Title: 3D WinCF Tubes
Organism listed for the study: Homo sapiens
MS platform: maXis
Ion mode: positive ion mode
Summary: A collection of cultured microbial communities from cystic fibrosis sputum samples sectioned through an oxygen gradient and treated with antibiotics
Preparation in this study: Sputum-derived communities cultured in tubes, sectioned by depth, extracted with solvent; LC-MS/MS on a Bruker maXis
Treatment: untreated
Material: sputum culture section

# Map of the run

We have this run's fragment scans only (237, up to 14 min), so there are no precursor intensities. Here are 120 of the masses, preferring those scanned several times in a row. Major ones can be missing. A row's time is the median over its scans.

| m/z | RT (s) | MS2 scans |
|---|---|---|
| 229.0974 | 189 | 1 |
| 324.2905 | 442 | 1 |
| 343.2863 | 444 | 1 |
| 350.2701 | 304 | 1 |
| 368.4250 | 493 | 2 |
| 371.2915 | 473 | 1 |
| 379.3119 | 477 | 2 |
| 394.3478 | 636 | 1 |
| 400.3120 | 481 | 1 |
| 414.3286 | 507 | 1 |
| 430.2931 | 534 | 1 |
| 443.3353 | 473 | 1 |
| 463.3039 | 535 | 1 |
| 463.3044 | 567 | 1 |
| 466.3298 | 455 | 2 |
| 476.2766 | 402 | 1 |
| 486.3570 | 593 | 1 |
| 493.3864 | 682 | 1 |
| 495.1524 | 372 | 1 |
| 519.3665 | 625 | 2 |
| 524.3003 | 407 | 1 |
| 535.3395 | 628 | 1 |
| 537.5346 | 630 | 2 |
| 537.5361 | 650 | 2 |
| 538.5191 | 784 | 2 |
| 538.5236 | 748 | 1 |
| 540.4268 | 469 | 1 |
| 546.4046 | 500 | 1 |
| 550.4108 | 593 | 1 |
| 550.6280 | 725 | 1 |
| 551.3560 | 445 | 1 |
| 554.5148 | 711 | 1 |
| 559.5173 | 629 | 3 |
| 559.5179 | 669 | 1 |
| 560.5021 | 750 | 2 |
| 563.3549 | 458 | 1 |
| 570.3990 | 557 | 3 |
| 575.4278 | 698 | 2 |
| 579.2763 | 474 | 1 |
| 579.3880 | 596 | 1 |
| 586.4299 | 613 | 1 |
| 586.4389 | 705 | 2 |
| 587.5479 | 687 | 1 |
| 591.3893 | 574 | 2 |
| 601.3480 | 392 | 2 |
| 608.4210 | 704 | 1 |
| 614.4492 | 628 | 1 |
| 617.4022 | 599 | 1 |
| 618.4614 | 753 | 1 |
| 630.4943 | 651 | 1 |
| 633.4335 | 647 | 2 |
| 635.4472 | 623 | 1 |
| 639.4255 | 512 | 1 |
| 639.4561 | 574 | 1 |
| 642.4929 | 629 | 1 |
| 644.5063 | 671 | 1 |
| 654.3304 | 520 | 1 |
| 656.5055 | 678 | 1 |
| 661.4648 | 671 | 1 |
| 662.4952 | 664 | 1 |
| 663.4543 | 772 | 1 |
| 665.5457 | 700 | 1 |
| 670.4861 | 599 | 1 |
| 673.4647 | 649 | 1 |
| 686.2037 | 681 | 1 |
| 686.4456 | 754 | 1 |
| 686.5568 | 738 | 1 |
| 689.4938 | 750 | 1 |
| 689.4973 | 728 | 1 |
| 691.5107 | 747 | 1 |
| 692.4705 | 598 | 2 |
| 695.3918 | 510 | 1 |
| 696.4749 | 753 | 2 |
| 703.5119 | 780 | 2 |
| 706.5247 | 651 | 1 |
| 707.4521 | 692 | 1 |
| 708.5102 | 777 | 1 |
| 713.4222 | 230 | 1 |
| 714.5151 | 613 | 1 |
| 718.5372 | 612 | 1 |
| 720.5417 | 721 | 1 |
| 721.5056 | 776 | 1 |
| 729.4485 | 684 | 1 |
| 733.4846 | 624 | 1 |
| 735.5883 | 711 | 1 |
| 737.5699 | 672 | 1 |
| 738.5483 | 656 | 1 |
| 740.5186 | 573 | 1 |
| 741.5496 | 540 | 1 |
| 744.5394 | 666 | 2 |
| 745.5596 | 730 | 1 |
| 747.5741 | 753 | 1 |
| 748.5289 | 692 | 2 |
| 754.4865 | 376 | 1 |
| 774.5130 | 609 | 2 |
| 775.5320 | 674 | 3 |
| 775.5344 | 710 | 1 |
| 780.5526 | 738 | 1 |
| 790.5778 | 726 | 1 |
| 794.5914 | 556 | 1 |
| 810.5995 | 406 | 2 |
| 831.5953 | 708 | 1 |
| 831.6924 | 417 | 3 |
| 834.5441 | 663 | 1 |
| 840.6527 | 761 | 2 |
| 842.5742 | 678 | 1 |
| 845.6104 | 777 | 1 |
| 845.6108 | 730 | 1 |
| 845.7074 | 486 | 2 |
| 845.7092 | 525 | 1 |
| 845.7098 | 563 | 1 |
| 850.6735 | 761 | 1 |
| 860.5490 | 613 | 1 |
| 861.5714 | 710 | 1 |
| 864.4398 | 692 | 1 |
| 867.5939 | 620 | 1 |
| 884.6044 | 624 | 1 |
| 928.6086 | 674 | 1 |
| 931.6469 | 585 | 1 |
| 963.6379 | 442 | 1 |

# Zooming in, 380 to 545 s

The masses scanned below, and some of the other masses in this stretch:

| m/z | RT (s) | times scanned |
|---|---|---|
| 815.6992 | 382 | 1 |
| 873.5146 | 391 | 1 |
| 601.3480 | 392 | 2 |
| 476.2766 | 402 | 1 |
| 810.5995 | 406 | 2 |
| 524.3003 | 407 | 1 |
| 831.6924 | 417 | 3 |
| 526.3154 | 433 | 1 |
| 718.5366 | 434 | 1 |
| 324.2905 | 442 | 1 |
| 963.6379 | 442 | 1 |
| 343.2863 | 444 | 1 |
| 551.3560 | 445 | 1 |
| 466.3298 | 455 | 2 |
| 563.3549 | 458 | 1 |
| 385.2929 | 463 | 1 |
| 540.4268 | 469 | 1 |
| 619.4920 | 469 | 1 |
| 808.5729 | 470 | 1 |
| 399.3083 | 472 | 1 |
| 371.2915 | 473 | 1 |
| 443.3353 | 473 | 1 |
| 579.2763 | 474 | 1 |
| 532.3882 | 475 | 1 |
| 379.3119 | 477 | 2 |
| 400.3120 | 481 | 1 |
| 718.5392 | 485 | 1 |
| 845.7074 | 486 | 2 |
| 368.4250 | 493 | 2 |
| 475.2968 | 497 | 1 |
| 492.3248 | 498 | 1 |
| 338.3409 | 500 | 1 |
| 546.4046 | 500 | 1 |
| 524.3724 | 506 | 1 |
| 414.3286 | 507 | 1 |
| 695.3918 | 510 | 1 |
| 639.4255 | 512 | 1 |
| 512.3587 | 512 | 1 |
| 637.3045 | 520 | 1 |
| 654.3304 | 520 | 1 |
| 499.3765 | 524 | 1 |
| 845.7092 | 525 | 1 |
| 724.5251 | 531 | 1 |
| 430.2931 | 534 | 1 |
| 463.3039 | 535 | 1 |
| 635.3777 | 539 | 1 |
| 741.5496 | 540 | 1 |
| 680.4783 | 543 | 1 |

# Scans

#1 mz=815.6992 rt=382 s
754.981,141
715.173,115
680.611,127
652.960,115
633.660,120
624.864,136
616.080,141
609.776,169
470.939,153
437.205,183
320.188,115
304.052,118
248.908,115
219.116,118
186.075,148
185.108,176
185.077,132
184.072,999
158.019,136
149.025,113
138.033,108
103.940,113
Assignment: Level 3: SM 42:1;O2 | C47H95N2O6P | [M+H]+. Only the total of carbons and double bonds is known.
Fragment ions:
219.116: C17H15+
633.660: C42H85N2O+

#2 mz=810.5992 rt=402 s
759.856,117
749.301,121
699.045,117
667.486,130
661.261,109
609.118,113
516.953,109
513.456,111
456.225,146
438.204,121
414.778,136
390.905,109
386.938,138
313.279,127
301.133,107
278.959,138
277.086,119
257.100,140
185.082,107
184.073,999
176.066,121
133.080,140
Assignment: [M+H]+ of PC 38:4, C46H84NO8P (rule-based lipid annotation). Sum composition; the individual chains are not resolved.
Fragment ions:
277.086: C18H13O3+

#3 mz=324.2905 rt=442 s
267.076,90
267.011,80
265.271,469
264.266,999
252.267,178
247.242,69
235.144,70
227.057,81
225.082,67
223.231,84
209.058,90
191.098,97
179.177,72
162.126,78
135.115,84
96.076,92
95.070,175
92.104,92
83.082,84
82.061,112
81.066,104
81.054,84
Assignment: The ion is C20H38NO2+.
Fragment ions:
135.115: C10H15+
247.242: C18H31+ (loss of C2H7NO2)
252.267: C17H34N+ (loss of C3H4O2)
264.266: C18H34N+ (loss of C2H4O2)

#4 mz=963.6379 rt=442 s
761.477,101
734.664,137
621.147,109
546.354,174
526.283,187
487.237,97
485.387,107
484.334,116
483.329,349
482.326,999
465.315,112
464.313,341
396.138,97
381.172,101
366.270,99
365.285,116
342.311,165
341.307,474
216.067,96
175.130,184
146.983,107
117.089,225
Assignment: Ion formula probably C46H97N2O14P2+. This scan alone may not settle the call.
Fragment ions:
146.983: C4H4O4P+

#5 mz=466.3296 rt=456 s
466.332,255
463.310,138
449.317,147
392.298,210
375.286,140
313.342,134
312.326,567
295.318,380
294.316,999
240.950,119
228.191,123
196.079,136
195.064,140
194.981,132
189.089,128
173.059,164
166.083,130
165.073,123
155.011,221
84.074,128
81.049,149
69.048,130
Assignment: Tentatively the lipid LPE O-18:1 (C23H48NO6P, [M+H]+).

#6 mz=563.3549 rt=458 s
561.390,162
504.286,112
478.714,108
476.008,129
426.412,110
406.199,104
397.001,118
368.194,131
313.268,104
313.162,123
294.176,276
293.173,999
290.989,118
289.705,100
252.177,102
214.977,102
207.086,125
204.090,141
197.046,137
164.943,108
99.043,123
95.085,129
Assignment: Ion formula probably C30H52NaO8+.

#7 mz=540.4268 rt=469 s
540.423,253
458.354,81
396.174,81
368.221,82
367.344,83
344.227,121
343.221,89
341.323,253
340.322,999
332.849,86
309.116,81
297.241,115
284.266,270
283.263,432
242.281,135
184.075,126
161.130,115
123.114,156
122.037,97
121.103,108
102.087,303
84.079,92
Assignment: Ion formula probably C31H58NO6+.
Fragment ions:
283.263: C18H35O2+
297.241: C18H33O3+
340.322: C21H42NO2+
540.423: precursor

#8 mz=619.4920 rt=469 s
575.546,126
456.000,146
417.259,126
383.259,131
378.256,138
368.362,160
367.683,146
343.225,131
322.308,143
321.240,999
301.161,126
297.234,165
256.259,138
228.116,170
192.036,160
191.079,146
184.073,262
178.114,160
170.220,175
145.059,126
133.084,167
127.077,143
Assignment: Ion formula probably C36H68NaO6+. This scan alone may not settle the call.

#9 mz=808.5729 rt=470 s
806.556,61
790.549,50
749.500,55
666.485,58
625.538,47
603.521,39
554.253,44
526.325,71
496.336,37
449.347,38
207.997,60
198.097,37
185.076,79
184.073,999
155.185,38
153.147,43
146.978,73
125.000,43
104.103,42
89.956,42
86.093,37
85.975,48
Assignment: C42H83NO11P+; most likely C42H82NO11P as [M+H]+. No structure assigned. Likely class: Glycerophospholipids.
Ranked candidates:
0.38 CCCCCCCCCCCCCCCC(=O)OCC(COP(=O)([O-])OCC[N+](C)(C)C)OC(=O)CCCCCCCC1OOC(CCCCCCCC)O1 as [M+H]+
0.12 CCCCCCCCCCCCCCCC(=O)OCC(COP(=O)(O)OCC[N+](C)(C)C)OC(=O)CCCCCCCC1OOOC1CCCCCCCC as [M]+
0.50 not listed
Fragment ions:
125.000: C2H6O4P+
625.538: C38H73O6+
749.500: C39H74O11P+ (loss of C3H9N)

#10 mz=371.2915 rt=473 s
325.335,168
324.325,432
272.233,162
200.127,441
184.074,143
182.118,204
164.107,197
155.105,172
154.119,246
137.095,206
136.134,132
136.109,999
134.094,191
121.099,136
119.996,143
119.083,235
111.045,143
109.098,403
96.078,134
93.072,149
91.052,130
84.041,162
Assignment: Ion formula probably C20H39N2O4+. Some main peaks are unassigned, so the spectrum may be mixed.

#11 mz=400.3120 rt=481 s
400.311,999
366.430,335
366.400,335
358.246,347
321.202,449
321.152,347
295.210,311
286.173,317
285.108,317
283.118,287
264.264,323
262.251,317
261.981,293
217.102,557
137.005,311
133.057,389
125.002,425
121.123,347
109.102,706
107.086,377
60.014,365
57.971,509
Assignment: Small ions: 109.102 C8H13+, 107.086 C8H11+.

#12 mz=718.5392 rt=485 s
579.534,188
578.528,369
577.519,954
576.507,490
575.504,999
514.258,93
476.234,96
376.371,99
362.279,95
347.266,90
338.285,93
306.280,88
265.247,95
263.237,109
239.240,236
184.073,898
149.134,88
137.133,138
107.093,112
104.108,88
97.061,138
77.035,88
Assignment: The ion is C39H77NO8P+. Likely class: Glycerophospholipids.
Fragment ions:
104.108: C5H14NO+
137.133: C10H17+
263.237: C18H31O+
306.280: C20H36NO+
338.285: C24H36N+
362.279: C19H41NO3P+
575.504: C37H67O4+
577.519: C37H69O4+
578.528: C33H73NO4P+
579.534: C37H71O4+

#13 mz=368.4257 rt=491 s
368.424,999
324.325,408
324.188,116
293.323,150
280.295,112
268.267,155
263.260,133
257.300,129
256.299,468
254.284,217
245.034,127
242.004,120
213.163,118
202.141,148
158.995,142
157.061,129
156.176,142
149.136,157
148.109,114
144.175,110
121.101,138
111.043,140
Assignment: C25H54N+; most likely C25H54N as [M]+. No structure assigned. Some main peaks are unassigned, so the spectrum may be mixed.

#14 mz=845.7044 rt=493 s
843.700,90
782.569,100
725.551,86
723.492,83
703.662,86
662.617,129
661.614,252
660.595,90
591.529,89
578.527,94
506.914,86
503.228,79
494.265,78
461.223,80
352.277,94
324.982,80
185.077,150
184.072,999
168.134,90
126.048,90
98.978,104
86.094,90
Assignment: Tentatively the lipid PC O-40:2 (C48H94NO7P, [M+NH4]+). This scan alone may not settle the call.
Fragment ions:
578.527: C33H73NO4P+
661.614: C43H81O4+

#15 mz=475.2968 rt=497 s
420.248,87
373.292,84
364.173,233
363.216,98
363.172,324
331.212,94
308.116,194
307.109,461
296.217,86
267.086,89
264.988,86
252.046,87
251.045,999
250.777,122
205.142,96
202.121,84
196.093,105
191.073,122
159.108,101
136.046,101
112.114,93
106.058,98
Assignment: Ion formula probably C28H44O4P+. This scan alone may not settle the call.
Ranked candidates for C28H43O4P [M+H]+:
0.19 CC(C)(C)CC(C)(C)c1ccc(OP(=O)(O)Oc2ccc(C(C)(C)CC(C)(C)C)cc2)cc1
0.14 bis(4-tert-butylphenyl) 2-ethylhexyl phosphate, CCCCC(CC)COP(=O)(Oc1ccc(C(C)(C)C)cc1)Oc1ccc(C(C)(C)C)cc1
0.03 bis(2,4-ditert-butylphenyl) hydrogen phosphate, CC(C)(C)c1ccc(OP(=O)(O)Oc2ccc(C(C)(C)C)cc2C(C)(C)C)c(C(C)(C)C)c1
0.64 not listed
Fragment ions:
251.045: C12H12O4P+
307.109: C16H20O4P+
363.172: C20H28O4P+

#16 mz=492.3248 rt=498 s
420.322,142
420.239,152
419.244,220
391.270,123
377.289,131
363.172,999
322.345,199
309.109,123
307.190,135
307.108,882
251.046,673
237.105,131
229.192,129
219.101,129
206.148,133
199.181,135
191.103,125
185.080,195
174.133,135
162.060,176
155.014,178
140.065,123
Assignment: Ion formula probably C28H47NO4P+. This ion alone may not settle the call.
Fragment ions:
229.192: C17H25+
251.046: C12H12O4P+
307.108: C16H20O4P+
322.345: C22H44N+
363.172: C20H28O4P+

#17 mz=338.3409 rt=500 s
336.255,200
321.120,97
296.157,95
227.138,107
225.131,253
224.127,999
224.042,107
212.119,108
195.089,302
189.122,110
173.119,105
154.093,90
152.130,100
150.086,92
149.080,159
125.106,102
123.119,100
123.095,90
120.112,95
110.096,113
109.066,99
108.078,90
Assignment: Small ions: 120.112 C4H14N3O+, 110.096 C7H12N+.

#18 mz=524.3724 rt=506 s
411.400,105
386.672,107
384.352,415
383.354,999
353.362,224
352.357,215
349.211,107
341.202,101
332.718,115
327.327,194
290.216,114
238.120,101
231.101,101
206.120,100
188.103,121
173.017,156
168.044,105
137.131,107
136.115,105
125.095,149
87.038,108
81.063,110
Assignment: Ion formula probably C26H55NO7P+.
Fragment ions:
125.095: C8H13O+
137.131: C10H17+
231.101: C14H15O3+
327.327: C21H43O2+
349.211: C17H34O5P+
352.357: C23H46NO+
383.354: C24H47O3+

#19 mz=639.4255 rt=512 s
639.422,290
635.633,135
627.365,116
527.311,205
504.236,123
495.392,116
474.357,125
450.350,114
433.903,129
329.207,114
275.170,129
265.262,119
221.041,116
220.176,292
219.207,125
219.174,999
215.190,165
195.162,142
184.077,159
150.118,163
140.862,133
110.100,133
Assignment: Ion formula probably C39H59O7+. This ion alone may not settle the call. Some main peaks are unassigned, so the spectrum may be mixed.

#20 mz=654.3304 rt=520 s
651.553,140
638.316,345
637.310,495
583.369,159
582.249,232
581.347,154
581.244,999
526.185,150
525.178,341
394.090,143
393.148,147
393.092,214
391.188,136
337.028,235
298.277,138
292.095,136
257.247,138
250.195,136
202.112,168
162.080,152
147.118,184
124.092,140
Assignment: Ion formula probably C33H54NO8P2+. The call may need more than this one scan.
Ranked candidates for C33H50O8P2 [M+NH4]+:
0.30 CC(C)(C)c1ccc(OP2(=O)OCC3(CO2)COP(=O)(Oc2ccc(C(C)(C)C)cc2C(C)(C)C)OC3)c(C(C)(C)C)c1
0.70 not listed
Fragment ions:
257.247: C16H33O2+
525.178: C25H35O8P2+
581.244: C29H43O8P2+ (loss of C4H11N)

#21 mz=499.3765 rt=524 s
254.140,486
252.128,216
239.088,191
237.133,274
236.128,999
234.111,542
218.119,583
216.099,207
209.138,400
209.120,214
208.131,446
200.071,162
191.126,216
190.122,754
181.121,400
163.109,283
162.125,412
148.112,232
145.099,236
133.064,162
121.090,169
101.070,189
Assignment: Small ions: 148.112 C10H14N+, 101.070 C4H9N2O+.

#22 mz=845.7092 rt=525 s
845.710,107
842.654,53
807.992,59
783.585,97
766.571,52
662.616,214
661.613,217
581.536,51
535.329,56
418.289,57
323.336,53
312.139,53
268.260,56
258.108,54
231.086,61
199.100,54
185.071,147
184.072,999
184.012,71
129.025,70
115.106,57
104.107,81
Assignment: Likely the lipid PC O-40:2 (C48H94NO7P, [M+NH4]+).
Fragment ions:
104.107: C5H14NO+
258.108: C8H21NO6P+
661.613: C43H81O4+
845.710: precursor

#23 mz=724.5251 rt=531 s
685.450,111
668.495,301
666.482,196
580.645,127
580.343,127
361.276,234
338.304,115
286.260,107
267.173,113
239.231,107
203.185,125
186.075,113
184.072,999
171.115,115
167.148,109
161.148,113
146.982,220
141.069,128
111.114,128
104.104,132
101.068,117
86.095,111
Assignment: Ion formula probably C41H75NO7P+.
Fragment ions:
86.095: C5H12N+
141.069: C11H9+
146.982: C4H4O4P+
171.115: C13H15+
338.304: C21H40NO2+
666.482: C38H69NO6P+ (loss of C3H6O)
668.495: C38H71NO6P+ (loss of C3H4O)

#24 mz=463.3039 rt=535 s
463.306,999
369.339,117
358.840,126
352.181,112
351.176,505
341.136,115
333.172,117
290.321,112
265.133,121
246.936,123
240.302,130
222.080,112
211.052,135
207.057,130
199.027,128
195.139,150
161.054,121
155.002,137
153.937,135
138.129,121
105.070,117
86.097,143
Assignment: Ion formula probably C26H40N4NaO2+. This ion alone may not settle the call.

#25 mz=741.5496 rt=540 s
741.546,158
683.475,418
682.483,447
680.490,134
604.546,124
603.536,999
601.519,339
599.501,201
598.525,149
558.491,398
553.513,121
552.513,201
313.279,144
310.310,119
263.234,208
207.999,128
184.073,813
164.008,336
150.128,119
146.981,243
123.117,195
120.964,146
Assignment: Tentatively the lipid SM 34:1;O3 (C39H79N2O7P, [M+Na]+). This scan alone may not settle the call.
Fragment ions:
123.117: C9H15+
150.128: C10H16N+
164.008: C2H8NNaO4P+
310.310: C20H40NO+
598.525: C34H74NNaO3P+
683.475: C35H69N2NaO7P+ (loss of C4H10)
741.546: precursor

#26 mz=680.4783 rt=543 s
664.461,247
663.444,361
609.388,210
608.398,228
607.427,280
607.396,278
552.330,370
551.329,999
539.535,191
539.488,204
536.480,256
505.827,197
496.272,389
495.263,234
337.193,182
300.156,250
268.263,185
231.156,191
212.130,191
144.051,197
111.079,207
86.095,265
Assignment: Ion formula probably C42H67NO4P+.
Fragment ions:
111.079: C7H11O+
268.263: C17H34NO+
495.263: C30H40O4P+
536.480: C37H62NO+
551.329: C34H48O4P+
607.427: C39H60O3P+ (loss of C3H7NO)

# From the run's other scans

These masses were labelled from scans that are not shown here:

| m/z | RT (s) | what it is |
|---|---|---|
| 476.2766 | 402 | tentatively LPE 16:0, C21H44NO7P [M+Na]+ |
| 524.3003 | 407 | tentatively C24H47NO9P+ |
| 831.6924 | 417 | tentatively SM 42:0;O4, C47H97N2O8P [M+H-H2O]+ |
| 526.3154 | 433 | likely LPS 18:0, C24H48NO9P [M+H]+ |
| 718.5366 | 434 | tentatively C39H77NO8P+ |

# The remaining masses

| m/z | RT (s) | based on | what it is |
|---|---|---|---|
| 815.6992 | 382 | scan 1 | SM 42:1;O2, C47H95N2O6P [M+H]+ |
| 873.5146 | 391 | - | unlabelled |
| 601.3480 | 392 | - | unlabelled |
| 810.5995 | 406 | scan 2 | PC 38:4, C46H84NO8P [M+H]+ |
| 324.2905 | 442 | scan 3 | C20H38NO2+ |
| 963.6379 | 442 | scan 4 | tentatively C46H97N2O14P2+ |
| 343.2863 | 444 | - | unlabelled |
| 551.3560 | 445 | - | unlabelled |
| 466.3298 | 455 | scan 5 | tentatively LPE O-18:1, C23H48NO6P [M+H]+ |
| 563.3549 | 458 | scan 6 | tentatively C30H52NaO8+ |
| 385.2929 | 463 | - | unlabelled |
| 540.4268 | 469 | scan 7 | tentatively C31H58NO6+ |
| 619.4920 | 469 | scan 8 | tentatively C36H68NaO6+ |
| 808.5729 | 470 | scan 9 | probably C42H82NO11P [M+H]+ |
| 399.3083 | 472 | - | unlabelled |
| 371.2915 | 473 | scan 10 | tentatively C20H39N2O4+ (the spectrum may be mixed) |
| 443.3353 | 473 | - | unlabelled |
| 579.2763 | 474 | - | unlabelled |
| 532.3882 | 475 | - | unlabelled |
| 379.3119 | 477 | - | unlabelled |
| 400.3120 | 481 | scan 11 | unlabelled |
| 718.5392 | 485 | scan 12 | C39H77NO8P+ |
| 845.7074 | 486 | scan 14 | tentatively PC O-40:2, C48H94NO7P [M+NH4]+ |
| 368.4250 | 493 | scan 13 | probably C25H54N [M]+ (the spectrum may be mixed) |
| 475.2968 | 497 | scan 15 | tentatively C28H44O4P+ |
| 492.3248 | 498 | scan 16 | tentatively C28H47NO4P+ |
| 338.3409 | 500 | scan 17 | unlabelled |
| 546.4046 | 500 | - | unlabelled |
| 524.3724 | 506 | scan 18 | tentatively C26H55NO7P+ |
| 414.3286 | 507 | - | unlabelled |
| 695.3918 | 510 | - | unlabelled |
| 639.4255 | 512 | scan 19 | tentatively C39H59O7+ (the spectrum may be mixed) |
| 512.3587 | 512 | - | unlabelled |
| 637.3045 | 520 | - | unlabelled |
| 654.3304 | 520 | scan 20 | tentatively C33H54NO8P2+ |
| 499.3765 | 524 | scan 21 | unlabelled |
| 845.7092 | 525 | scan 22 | likely PC O-40:2, C48H94NO7P [M+NH4]+ |
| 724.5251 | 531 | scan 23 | tentatively C41H75NO7P+ |
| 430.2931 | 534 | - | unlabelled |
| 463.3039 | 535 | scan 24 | tentatively C26H40N4NaO2+ |
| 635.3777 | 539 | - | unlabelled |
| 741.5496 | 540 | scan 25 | tentatively SM 34:1;O3, C39H79N2O7P [M+Na]+ |
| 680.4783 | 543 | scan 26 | tentatively C42H67NO4P+ |